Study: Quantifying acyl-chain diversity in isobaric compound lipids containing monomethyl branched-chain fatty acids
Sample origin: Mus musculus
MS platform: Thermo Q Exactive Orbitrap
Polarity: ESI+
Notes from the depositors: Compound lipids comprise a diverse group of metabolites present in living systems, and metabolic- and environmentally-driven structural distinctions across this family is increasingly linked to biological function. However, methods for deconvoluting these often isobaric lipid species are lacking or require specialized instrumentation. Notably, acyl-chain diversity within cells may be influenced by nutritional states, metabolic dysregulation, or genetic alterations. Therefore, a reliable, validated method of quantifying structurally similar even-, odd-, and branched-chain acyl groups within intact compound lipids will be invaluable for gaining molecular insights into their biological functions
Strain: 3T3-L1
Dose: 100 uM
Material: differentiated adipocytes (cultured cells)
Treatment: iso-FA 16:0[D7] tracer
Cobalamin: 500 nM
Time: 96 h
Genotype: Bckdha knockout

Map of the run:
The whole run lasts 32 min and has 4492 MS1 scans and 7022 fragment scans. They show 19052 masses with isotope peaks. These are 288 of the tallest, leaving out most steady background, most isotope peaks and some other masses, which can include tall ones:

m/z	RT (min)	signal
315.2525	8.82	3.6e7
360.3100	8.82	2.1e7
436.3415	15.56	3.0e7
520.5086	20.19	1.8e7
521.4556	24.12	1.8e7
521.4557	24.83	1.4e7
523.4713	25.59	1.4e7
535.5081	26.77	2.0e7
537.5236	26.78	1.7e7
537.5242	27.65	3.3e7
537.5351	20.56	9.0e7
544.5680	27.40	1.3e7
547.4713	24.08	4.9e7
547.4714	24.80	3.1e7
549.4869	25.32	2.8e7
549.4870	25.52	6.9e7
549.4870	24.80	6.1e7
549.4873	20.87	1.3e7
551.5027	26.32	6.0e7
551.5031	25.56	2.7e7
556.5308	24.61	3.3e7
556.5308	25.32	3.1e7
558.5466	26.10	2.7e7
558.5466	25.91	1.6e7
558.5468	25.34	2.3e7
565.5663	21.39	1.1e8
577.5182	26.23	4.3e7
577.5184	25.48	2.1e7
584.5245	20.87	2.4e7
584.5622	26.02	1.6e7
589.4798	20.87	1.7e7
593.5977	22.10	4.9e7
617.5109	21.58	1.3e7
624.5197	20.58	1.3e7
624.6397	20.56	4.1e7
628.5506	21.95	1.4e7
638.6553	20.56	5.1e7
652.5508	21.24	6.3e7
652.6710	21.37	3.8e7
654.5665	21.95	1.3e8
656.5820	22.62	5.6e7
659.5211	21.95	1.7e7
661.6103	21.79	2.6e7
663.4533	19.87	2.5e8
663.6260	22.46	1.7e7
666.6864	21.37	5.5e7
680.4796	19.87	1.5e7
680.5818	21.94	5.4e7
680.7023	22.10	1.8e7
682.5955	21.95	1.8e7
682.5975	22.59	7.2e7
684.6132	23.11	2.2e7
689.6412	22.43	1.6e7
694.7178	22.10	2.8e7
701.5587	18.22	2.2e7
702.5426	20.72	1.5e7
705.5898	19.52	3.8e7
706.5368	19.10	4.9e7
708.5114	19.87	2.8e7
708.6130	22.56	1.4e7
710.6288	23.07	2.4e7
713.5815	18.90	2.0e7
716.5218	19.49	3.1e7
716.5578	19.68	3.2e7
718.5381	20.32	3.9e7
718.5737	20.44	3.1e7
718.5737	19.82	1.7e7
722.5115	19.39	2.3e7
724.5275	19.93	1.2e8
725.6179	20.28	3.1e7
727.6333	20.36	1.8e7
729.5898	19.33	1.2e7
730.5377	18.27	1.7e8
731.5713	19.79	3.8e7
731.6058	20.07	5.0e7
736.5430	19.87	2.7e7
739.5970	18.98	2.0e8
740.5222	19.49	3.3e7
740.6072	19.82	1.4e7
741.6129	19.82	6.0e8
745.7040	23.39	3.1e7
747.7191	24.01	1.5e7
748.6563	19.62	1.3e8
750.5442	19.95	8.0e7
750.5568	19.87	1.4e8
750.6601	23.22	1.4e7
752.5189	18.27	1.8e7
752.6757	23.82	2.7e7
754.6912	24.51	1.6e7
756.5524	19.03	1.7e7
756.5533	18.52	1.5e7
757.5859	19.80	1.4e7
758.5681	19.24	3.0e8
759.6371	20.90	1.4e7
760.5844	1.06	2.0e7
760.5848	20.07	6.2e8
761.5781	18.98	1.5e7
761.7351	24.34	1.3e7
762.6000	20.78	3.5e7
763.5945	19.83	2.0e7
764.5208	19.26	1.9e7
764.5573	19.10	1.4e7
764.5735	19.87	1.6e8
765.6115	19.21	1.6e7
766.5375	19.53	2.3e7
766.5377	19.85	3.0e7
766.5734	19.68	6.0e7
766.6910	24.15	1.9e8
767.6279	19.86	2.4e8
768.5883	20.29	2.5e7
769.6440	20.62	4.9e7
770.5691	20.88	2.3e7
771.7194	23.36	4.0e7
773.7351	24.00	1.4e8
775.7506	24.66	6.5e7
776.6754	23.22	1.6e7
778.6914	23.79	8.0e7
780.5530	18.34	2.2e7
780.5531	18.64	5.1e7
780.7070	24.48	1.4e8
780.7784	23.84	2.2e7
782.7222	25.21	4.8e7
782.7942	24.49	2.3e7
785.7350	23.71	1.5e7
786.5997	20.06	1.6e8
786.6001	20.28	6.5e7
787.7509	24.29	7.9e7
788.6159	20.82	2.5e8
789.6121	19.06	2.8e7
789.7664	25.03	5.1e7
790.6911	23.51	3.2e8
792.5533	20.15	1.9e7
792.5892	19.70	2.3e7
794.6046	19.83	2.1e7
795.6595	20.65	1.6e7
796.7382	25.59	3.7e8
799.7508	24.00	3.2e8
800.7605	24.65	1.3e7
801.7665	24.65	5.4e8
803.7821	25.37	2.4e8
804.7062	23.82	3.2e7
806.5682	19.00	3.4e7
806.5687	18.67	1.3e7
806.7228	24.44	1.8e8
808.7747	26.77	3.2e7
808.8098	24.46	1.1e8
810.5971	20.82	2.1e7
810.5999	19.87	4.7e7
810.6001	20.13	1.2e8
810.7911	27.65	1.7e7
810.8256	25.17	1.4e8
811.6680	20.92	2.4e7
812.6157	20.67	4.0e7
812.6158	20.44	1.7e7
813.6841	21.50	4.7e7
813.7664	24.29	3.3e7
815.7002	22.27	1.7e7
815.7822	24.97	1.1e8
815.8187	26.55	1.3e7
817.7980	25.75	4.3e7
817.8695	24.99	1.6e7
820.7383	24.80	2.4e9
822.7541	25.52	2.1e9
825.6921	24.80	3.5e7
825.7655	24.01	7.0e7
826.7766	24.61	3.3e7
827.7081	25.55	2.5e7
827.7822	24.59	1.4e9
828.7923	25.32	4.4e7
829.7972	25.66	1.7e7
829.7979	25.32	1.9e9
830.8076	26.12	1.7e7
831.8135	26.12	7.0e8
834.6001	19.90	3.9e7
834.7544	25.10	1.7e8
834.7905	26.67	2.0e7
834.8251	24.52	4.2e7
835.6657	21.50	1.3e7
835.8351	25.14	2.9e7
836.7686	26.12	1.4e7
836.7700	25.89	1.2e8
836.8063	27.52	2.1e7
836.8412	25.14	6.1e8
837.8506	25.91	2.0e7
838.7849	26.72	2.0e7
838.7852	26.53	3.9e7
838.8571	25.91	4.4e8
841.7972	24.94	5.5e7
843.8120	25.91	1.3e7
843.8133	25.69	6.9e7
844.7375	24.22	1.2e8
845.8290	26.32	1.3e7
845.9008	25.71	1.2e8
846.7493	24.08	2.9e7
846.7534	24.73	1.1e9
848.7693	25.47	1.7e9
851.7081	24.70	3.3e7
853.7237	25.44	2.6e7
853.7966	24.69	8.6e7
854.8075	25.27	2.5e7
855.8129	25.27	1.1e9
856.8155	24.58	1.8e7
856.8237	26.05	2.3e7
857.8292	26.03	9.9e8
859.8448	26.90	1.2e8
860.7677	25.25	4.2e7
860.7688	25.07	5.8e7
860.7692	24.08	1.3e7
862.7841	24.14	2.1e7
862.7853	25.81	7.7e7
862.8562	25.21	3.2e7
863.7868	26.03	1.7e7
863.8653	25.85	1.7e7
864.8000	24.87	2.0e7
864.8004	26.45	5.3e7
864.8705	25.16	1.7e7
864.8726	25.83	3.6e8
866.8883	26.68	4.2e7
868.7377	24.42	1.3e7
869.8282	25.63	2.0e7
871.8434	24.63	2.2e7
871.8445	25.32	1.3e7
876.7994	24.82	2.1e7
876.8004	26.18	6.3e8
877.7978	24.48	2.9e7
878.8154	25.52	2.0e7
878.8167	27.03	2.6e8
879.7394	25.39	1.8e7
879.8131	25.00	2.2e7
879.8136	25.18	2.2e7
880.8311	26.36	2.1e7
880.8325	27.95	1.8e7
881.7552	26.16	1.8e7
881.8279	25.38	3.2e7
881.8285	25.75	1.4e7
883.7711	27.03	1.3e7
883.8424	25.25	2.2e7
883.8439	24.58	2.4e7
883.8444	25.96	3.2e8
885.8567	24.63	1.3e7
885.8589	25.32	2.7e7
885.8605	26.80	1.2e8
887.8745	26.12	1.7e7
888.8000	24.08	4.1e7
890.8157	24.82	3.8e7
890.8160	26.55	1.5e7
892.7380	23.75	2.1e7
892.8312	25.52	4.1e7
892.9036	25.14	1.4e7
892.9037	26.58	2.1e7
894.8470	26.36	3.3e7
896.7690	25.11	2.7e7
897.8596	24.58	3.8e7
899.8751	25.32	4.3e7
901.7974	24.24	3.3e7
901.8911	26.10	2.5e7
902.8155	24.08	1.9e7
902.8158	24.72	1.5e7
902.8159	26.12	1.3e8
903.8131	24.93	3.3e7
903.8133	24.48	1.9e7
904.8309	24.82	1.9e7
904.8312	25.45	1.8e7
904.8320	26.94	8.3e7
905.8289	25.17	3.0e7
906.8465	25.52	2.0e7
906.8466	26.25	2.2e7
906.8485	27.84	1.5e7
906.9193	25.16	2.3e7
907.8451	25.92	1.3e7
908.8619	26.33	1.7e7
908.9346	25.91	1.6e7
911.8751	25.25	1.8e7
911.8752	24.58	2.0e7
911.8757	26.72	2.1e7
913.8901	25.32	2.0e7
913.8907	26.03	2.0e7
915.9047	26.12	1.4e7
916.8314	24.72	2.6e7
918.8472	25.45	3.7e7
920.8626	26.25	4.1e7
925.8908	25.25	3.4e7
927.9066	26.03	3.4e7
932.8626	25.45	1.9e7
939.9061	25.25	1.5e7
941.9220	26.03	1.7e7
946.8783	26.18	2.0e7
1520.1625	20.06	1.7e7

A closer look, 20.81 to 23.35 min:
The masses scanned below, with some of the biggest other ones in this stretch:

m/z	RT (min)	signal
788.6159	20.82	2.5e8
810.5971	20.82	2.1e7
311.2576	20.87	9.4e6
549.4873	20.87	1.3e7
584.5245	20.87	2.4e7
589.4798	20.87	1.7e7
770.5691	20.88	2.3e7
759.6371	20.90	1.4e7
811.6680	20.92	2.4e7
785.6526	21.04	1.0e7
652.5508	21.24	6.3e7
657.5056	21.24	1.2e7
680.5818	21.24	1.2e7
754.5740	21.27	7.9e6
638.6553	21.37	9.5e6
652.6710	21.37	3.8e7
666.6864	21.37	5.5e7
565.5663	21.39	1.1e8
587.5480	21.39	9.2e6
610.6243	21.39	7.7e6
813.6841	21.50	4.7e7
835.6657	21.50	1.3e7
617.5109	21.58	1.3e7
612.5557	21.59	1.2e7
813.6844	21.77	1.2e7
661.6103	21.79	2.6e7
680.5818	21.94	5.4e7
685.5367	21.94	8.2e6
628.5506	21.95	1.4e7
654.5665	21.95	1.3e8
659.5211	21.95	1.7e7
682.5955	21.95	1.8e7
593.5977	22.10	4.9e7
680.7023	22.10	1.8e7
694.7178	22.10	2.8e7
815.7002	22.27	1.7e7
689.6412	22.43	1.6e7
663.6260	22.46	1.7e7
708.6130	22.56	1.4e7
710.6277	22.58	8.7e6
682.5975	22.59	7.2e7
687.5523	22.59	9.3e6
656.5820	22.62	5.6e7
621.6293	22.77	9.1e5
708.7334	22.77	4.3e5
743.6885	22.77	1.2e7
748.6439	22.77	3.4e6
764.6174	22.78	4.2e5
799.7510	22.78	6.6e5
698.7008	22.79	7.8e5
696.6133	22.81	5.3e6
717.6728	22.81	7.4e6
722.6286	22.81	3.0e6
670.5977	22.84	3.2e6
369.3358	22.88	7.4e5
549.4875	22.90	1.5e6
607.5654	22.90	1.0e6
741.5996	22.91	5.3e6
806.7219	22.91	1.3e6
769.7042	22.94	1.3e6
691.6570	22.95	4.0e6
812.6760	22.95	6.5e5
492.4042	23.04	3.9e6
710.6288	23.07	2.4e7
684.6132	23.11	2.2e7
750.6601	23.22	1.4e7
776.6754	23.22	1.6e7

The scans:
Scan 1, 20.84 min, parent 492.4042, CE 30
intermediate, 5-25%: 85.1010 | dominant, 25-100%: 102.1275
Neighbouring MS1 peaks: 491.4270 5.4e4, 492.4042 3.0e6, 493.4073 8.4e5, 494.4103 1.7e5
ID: Best ion formula, uncertain: C30H54NO4+. (p = 0.81).
Peak formulas, by exact mass: 85.1010: C6H13+

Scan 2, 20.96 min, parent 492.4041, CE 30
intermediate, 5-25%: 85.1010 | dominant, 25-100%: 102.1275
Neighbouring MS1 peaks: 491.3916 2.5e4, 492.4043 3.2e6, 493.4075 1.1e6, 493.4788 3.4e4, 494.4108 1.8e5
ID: Best ion formula, uncertain: C30H54NO4+. (p = 0.81).
Peak formulas, by exact mass: 85.1010: C6H13+

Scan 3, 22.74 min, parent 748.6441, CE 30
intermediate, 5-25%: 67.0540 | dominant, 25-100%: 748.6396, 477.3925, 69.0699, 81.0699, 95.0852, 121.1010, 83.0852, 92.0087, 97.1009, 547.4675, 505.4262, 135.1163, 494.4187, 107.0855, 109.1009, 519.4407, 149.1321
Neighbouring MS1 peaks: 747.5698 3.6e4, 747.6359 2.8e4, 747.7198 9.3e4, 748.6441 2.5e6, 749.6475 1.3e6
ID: Ion formula C46H86NO6+; adduct and structure open. (p = 0.98). Class: Glycerolipids.
Peak formulas, by exact mass: 67.0540: C5H7+; 69.0699: C5H9+; 81.0699: C6H9+; 83.0852: C6H11+; 95.0852: C7H11+; 97.1009: C7H13+; 107.0855: C8H11+; 109.1009: C8H13+; 121.1010: C9H13+; 135.1163: C10H15+; 149.1321: C11H17+; 477.3925: C30H53O4+; 494.4187: C30H56NO4+; 519.4407: C33H59O4+; 748.6396: precursor

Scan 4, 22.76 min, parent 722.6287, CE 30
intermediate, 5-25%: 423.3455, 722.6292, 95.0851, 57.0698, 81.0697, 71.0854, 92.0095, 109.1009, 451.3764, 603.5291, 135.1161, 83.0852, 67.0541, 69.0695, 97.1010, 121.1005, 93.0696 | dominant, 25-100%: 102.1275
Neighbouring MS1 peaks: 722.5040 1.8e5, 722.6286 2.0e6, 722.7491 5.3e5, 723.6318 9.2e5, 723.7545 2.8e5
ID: Ion formula C44H84NO6+; adduct and structure open. (p = 0.95). Class: Glycerolipids.
Peak formulas, by exact mass: 57.0698: C4H9+; 67.0541: C5H7+; 69.0695: C5H9+; 71.0854: C5H11+; 81.0697: C6H9+; 83.0852: C6H11+; 93.0696: C7H9+; 95.0851: C7H11+; 97.1010: C7H13+; 109.1009: C8H13+; 121.1005: C9H13+; 135.1161: C10H15+; 423.3455: C26H47O4+; 451.3764: C28H51O4+; 722.6292: precursor

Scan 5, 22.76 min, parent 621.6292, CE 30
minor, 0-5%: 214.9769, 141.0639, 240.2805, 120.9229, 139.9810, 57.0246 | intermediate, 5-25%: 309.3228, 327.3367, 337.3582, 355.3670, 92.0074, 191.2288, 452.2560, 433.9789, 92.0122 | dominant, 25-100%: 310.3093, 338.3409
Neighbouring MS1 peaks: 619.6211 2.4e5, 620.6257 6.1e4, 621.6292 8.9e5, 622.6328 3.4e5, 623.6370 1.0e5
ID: C40H81N2O2+; most likely C40H80N2O2 as [M+H]+. No structure assigned. (p = 0.97).
Chance of each structure for C40H80N2O2 [M+H]+: CCCCCCCCCCCCCCCCCCCC(=O)NCCNC(=O)CCCCCCCCCCCCCCCCC (in silico) 21%; something else 79%
Peak formulas, by exact mass: 310.3093: C20H40NO+; 327.3367: C20H43N2O+; 338.3409: C22H44NO+; 355.3670: C22H47N2O+

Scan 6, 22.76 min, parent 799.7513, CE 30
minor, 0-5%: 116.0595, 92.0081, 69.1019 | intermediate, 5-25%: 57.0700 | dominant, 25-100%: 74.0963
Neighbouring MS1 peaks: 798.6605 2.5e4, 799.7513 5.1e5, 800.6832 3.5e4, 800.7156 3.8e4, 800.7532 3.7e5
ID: Fragments with one fitting formula: 74.0963 C4H12N+, 57.0700 C4H9+. Formula: undetermined. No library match.

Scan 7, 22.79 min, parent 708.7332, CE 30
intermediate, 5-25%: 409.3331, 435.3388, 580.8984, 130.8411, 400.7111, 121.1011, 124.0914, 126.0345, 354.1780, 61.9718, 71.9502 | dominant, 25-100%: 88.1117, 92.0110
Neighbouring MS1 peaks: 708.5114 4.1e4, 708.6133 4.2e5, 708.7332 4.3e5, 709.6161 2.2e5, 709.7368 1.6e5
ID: Fragments with one fitting formula: 121.1011 C9H13+, 88.1117 C5H14N+. Formula: undetermined. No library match. The spectrum may be mixed.

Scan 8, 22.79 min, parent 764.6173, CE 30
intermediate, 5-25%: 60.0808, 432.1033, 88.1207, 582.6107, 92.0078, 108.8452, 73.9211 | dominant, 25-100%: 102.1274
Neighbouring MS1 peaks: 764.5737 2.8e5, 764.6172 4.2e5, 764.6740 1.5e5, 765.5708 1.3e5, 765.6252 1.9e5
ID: Fragments with one fitting formula: 102.1274 C6H16N+, 60.0808 C3H10N+. Formula: undetermined. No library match. The spectrum may be mixed.

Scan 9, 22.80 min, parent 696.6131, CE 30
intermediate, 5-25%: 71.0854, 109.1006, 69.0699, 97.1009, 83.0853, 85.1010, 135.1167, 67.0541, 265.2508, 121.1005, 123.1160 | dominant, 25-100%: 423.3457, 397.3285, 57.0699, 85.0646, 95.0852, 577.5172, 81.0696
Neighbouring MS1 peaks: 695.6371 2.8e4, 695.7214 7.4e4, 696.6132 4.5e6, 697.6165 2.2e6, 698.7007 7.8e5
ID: [M+NH4]+ of TG 39:1, C42H78O6 (rule-based lipid annotation). Sum composition; the individual chains are not resolved.
Peak formulas, by exact mass: 57.0699: C4H9+; 67.0541: C5H7+; 69.0699: C5H9+; 71.0854: C5H11+; 81.0696: C6H9+; 83.0853: C6H11+; 85.0646: C5H9O+; 85.1010: C6H13+; 95.0852: C7H11+; 97.1009: C7H13+; 109.1006: C8H13+; 121.1005: C9H13+; 123.1160: C9H15+; 135.1167: C10H15+; 423.3457: C26H47O4+; 577.5172: C37H69O4+ (loss of C5H13NO2)

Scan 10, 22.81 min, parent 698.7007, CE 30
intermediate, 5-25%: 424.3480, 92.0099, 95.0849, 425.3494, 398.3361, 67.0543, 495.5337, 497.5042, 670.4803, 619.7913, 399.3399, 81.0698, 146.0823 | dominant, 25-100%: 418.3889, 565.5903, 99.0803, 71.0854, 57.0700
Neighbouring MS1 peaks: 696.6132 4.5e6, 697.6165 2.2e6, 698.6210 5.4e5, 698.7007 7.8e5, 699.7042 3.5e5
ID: Tentative formulas, best first: C44H92NO4+, score 0.55. Under C44H92NO4+: fragments: 565.5903 C38H77O2+, 418.3889 C24H52NO4+, 99.0803 C6H11O+, 95.0849 C7H11+, 81.0698 C6H9+, 71.0854 C5H11+, 67.0543 C5H7+, 57.0700 C4H9+. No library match.

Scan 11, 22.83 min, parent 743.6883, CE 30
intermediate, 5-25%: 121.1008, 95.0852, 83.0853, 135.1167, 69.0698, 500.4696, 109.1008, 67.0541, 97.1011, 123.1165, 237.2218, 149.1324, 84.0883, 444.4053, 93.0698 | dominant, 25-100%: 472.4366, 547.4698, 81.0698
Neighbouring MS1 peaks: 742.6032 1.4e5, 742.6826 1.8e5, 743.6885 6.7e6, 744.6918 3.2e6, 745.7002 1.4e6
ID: Fragments with one fitting formula: 149.1324 C11H17+, 135.1167 C10H15+, 123.1165 C9H15+, 121.1008 C9H13+, 109.1008 C8H13+, 97.1011 C7H13+, 95.0852 C7H11+, 93.0698 C7H9+, 83.0853 C6H11+, 81.0698 C6H9+, 69.0698 C5H9+, 67.0541 C5H7+. Formula: undetermined. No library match.

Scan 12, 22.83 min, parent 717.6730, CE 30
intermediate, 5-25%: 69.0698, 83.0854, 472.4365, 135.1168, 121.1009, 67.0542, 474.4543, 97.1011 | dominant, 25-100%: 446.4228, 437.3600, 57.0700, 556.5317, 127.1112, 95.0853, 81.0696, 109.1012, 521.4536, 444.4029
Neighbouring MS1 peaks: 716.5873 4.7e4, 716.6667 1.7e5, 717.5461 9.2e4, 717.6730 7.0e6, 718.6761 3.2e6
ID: Fragments with one fitting formula: 135.1168 C10H15+, 127.1112 C8H15O+, 121.1009 C9H13+, 109.1012 C8H13+, 97.1011 C7H13+, 95.0853 C7H11+, 83.0854 C6H11+, 81.0696 C6H9+, 69.0698 C5H9+, 67.0542 C5H7+, 57.0700 C4H9+. Formula: undetermined. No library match.

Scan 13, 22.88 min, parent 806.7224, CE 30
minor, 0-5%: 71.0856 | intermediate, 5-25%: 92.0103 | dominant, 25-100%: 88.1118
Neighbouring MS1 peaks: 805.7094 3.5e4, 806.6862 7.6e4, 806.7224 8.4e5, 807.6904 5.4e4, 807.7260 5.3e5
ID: Ion formula C50H96NO6+; adduct and structure open. (p = 0.90) Class: Glycerolipids.

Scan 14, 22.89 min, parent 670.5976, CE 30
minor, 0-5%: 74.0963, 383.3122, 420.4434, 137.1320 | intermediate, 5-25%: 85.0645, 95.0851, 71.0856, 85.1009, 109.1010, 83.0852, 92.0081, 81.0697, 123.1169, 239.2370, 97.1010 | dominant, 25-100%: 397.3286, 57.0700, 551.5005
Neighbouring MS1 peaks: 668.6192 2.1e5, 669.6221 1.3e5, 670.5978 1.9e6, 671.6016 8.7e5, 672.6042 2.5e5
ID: Ion formula C40H80NO6+; adduct and structure open. (p = 1.00). Class: Glycerolipids.
Peak formulas, by exact mass: 57.0700: C4H9+; 71.0856: C5H11+; 81.0697: C6H9+; 83.0852: C6H11+; 85.0645: C5H9O+; 85.1009: C6H13+; 95.0851: C7H11+; 97.1010: C7H13+; 109.1010: C8H13+; 123.1169: C9H15+; 239.2370: C16H31O+; 551.5005: C35H67O4+ (loss of C5H13NO2)

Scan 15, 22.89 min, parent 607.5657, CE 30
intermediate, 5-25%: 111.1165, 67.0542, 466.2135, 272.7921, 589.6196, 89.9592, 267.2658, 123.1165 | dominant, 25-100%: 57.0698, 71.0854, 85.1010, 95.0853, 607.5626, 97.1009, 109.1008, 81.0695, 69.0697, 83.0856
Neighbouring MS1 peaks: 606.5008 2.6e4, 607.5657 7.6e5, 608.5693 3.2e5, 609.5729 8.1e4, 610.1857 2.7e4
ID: Ion formula C39H75O4+; adduct and structure open. (p = 1.00). Class: Glycerolipids.
Peak formulas, by exact mass: 57.0698: C4H9+; 67.0542: C5H7+; 69.0697: C5H9+; 71.0854: C5H11+; 81.0695: C6H9+; 83.0856: C6H11+; 85.1010: C6H13+; 95.0853: C7H11+; 97.1009: C7H13+; 109.1008: C8H13+; 111.1165: C8H15+; 123.1165: C9H15+; 607.5626: precursor

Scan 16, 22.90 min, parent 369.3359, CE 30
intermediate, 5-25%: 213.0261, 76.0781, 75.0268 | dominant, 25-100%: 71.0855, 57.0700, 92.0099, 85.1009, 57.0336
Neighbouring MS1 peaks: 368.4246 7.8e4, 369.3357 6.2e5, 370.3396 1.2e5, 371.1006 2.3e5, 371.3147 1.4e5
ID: Ion formula C23H45O3+; adduct and structure open. (p = 0.98).
Peak formulas, by exact mass: 57.0336: C3H5O+; 57.0700: C4H9+; 71.0855: C5H11+; 85.1009: C6H13+

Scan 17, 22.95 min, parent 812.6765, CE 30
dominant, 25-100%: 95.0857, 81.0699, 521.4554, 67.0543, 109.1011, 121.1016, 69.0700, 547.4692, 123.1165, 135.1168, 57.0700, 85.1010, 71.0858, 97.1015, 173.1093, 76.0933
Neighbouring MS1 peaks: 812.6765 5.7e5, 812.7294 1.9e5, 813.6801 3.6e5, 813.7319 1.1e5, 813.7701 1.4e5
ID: C51H90NO6+; most likely C51H86O6 as [M+NH4]+. No structure assigned. (p = 0.93). Class: Glycerolipids.
Peak formulas, by exact mass: 57.0700: C4H9+; 67.0543: C5H7+; 69.0700: C5H9+; 71.0858: C5H11+; 81.0699: C6H9+; 85.1010: C6H13+; 95.0857: C7H11+; 97.1015: C7H13+; 109.1011: C8H13+; 121.1016: C9H13+; 123.1165: C9H15+; 135.1168: C10H15+; 521.4554: C33H61O4+; 547.4692: C35H63O4+

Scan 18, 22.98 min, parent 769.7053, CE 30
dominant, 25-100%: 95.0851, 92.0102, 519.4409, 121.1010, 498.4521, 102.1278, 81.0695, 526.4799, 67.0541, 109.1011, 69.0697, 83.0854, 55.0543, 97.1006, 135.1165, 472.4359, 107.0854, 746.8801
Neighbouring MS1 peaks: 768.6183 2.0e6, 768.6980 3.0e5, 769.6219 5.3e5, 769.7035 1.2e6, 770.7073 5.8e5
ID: Fragments with one fitting formula: 135.1165 C10H15+, 121.1010 C9H13+, 109.1011 C8H13+, 107.0854 C8H11+, 102.1278 C6H16N+, 97.1006 C7H13+, 95.0851 C7H11+, 83.0854 C6H11+, 81.0695 C6H9+, 69.0697 C5H9+, 67.0541 C5H7+, 55.0543 C4H7+. Formula: undetermined. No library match.

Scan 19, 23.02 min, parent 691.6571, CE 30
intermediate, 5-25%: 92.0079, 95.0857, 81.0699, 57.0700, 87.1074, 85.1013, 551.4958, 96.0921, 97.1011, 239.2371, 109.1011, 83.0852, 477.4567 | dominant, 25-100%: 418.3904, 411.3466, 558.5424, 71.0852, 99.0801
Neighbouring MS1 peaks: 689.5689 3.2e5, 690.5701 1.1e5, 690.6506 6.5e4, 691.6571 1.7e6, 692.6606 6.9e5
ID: Fragments with one fitting formula: 109.1011 C8H13+, 99.0801 C6H11O+, 97.1011 C7H13+, 95.0857 C7H11+, 85.1013 C6H13+, 83.0852 C6H11+, 81.0699 C6H9+, 71.0852 C5H11+, 57.0700 C4H9+. Formula: undetermined. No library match.

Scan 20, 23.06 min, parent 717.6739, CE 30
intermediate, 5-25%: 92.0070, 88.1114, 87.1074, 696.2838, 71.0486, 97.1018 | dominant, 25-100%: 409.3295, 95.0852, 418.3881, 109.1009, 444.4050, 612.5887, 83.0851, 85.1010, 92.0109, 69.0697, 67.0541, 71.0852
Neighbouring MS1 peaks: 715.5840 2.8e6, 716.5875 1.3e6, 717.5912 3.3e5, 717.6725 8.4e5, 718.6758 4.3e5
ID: Best ion formula, uncertain: C47H89O4+.
Peak formulas, by exact mass: 67.0541: C5H7+; 69.0697: C5H9+; 71.0486: C4H7O+; 71.0852: C5H11+; 83.0851: C6H11+; 85.1010: C6H13+; 95.0852: C7H11+; 97.1018: C7H13+; 109.1009: C8H13+; 409.3295: C25H45O4+

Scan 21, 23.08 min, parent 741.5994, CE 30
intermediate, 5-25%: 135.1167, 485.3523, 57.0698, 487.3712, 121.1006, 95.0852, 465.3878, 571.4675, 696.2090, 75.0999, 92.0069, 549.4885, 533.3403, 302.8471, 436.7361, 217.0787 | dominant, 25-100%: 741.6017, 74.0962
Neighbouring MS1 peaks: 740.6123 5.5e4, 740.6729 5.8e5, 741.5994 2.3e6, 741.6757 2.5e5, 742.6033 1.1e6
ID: Ion formula C45H82NaO6+; adduct and structure open. A better scan would help confirm this.

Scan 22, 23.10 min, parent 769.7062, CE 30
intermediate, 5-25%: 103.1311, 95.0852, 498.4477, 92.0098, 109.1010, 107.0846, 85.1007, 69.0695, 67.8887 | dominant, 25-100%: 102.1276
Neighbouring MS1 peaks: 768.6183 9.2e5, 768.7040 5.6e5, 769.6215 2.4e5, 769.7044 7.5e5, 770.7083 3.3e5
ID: Fragments with one fitting formula: 109.1010 C8H13+, 102.1276 C6H16N+, 95.0852 C7H11+, 85.1007 C6H13+, 69.0695 C5H9+. Formula: undetermined. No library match.

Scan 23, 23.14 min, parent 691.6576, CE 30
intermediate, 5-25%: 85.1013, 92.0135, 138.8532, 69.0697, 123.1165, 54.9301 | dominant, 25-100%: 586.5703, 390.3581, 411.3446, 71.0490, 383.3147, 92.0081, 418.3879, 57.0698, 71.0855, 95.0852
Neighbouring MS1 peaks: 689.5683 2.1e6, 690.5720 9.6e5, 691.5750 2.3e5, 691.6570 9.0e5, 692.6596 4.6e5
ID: Fragments with one fitting formula: 123.1165 C9H15+, 95.0852 C7H11+, 85.1013 C6H13+, 71.0855 C5H11+, 71.0490 C4H7O+, 69.0697 C5H9+, 57.0698 C4H9+. Formula: undetermined. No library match.

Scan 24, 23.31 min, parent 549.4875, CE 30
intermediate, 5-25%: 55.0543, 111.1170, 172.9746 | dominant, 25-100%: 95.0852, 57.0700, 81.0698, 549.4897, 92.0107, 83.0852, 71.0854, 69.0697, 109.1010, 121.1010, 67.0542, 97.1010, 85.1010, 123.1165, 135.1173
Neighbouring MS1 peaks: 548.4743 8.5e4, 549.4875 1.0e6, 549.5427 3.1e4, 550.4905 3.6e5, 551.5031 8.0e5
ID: Fragments with one fitting formula: 123.1165 C9H15+, 121.1010 C9H13+, 111.1170 C8H15+, 109.1010 C8H13+, 97.1010 C7H13+, 95.0852 C7H11+, 85.1010 C6H13+, 83.0852 C6H11+, 81.0698 C6H9+, 71.0854 C5H11+, 69.0697 C5H9+, 67.0542 C5H7+, 57.0700 C4H9+, 55.0543 C4H7+. Formula: undetermined. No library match.

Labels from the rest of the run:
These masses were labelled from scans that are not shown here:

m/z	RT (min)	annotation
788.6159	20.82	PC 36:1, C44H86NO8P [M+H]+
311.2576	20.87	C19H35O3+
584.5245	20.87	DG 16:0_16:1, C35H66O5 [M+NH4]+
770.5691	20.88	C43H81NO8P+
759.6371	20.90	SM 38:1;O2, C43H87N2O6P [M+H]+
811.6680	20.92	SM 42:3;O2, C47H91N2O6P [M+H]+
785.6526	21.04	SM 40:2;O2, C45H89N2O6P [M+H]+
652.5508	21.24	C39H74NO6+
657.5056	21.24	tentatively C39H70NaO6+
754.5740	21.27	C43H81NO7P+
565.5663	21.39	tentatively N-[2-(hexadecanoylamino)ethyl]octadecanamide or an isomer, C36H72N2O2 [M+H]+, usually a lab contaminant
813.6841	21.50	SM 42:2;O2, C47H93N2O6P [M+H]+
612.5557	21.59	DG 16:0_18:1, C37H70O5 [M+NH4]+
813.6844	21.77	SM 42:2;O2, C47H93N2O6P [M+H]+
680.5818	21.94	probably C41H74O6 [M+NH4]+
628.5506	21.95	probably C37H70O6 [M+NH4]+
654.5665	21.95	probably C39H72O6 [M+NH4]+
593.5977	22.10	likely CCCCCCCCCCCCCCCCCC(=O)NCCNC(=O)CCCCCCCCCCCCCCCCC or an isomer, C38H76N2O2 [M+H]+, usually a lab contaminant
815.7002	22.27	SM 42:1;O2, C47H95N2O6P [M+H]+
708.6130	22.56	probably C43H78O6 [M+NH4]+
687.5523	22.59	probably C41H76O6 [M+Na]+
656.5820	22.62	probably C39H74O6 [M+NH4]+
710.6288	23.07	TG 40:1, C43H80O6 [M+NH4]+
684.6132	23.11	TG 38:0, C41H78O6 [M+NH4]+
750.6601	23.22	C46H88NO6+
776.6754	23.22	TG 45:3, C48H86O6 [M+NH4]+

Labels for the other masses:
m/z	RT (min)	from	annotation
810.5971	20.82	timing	probably [M+Na]+ of the molecule that gives 788.6159 (PC 36:1)
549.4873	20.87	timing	probably [M+H-H2O]+ of the molecule that gives 584.5245 (DG 16:0_16:1)
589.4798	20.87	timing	probably [M+Na]+ of the molecule that gives 584.5245 (DG 16:0_16:1)
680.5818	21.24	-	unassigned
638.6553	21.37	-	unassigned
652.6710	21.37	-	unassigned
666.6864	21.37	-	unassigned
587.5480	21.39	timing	probably [M+Na]+ of the molecule that gives 565.5663 (tentatively N-[2-(hexadecanoylamino)ethyl]octadecanamide or an isomer), usually a lab contaminant
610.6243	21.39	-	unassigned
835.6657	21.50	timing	probably [M+Na]+ of the molecule that gives 813.6841 (SM 42:2;O2)
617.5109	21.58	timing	probably [M+Na]+ of the molecule that gives 612.5557 (DG 16:0_18:1)
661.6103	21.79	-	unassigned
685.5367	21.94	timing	probably [M+Na]+ of the molecule that gives 680.5818 (C41H74O6)
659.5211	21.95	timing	probably [M+Na]+ of the molecule that gives 654.5665 (C39H72O6)
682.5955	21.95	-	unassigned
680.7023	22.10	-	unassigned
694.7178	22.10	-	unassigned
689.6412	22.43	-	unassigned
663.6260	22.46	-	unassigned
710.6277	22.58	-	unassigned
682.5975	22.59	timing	probably [M+NH4]+ of the molecule that gives 687.5523 (C41H76O6)
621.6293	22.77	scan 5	probably C40H80N2O2 [M+H]+
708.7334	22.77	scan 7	unassigned
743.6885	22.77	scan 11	unassigned
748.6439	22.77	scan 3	C46H86NO6+
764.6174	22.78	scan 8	unassigned
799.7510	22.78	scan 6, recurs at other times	unassigned (perhaps background, or a peak's tail)
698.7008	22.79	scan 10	unassigned
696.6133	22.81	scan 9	TG 39:1, C42H78O6 [M+NH4]+
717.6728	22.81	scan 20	tentatively C47H89O4+
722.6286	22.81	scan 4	C44H84NO6+
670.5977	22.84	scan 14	C40H80NO6+
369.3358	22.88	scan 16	C23H45O3+
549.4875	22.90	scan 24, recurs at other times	unassigned (perhaps background, or a peak's tail)
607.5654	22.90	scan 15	C39H75O4+
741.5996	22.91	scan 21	probably C45H82NaO6+
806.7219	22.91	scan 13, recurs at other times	C50H96NO6+ (perhaps background, or a peak's tail)
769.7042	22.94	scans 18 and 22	unassigned
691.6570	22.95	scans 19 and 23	unassigned
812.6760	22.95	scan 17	probably C51H86O6 [M+NH4]+
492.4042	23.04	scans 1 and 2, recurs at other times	tentatively C30H54NO4+ (perhaps background, or a peak's tail)

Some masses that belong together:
- At 20.82 min, 2 masses probably come from one molecule, PC 36:1 (C44H86NO8P): 788.6159 [M+H]+ and 810.5971 [M+Na]+.
- At 20.87 min, 3 masses probably come from one molecule, DG 16:0_16:1 (C35H66O5): 584.5245 [M+NH4]+, 589.4798 [M+Na]+ and 549.4873 [M+H-H2O]+.
- At 21.39 min, 2 masses probably come from one molecule, tentatively N-[2-(hexadecanoylamino)ethyl]octadecanamide or an isomer (C36H72N2O2), usually a lab contaminant: 565.5663 [M+H]+ and 587.5480 [M+Na]+.
- At 21.50 min, 2 masses probably come from one molecule, SM 42:2;O2 (C47H93N2O6P): 813.6841 [M+H]+ and 835.6657 [M+Na]+.
- At 21.59 min, 2 masses probably come from one molecule, DG 16:0_18:1 (C37H70O5): 612.5557 [M+NH4]+ and 617.5109 [M+Na]+.
- At 21.94 min, 2 masses probably come from one molecule, C41H74O6: 680.5818 [M+NH4]+ and 685.5367 [M+Na]+.
- At 21.95 min, 2 masses probably come from one molecule, C39H72O6: 654.5665 [M+NH4]+ and 659.5211 [M+Na]+.
- At 22.59 min, 2 masses probably come from one molecule, C41H76O6: 687.5523 [M+Na]+ and 682.5975 [M+NH4]+.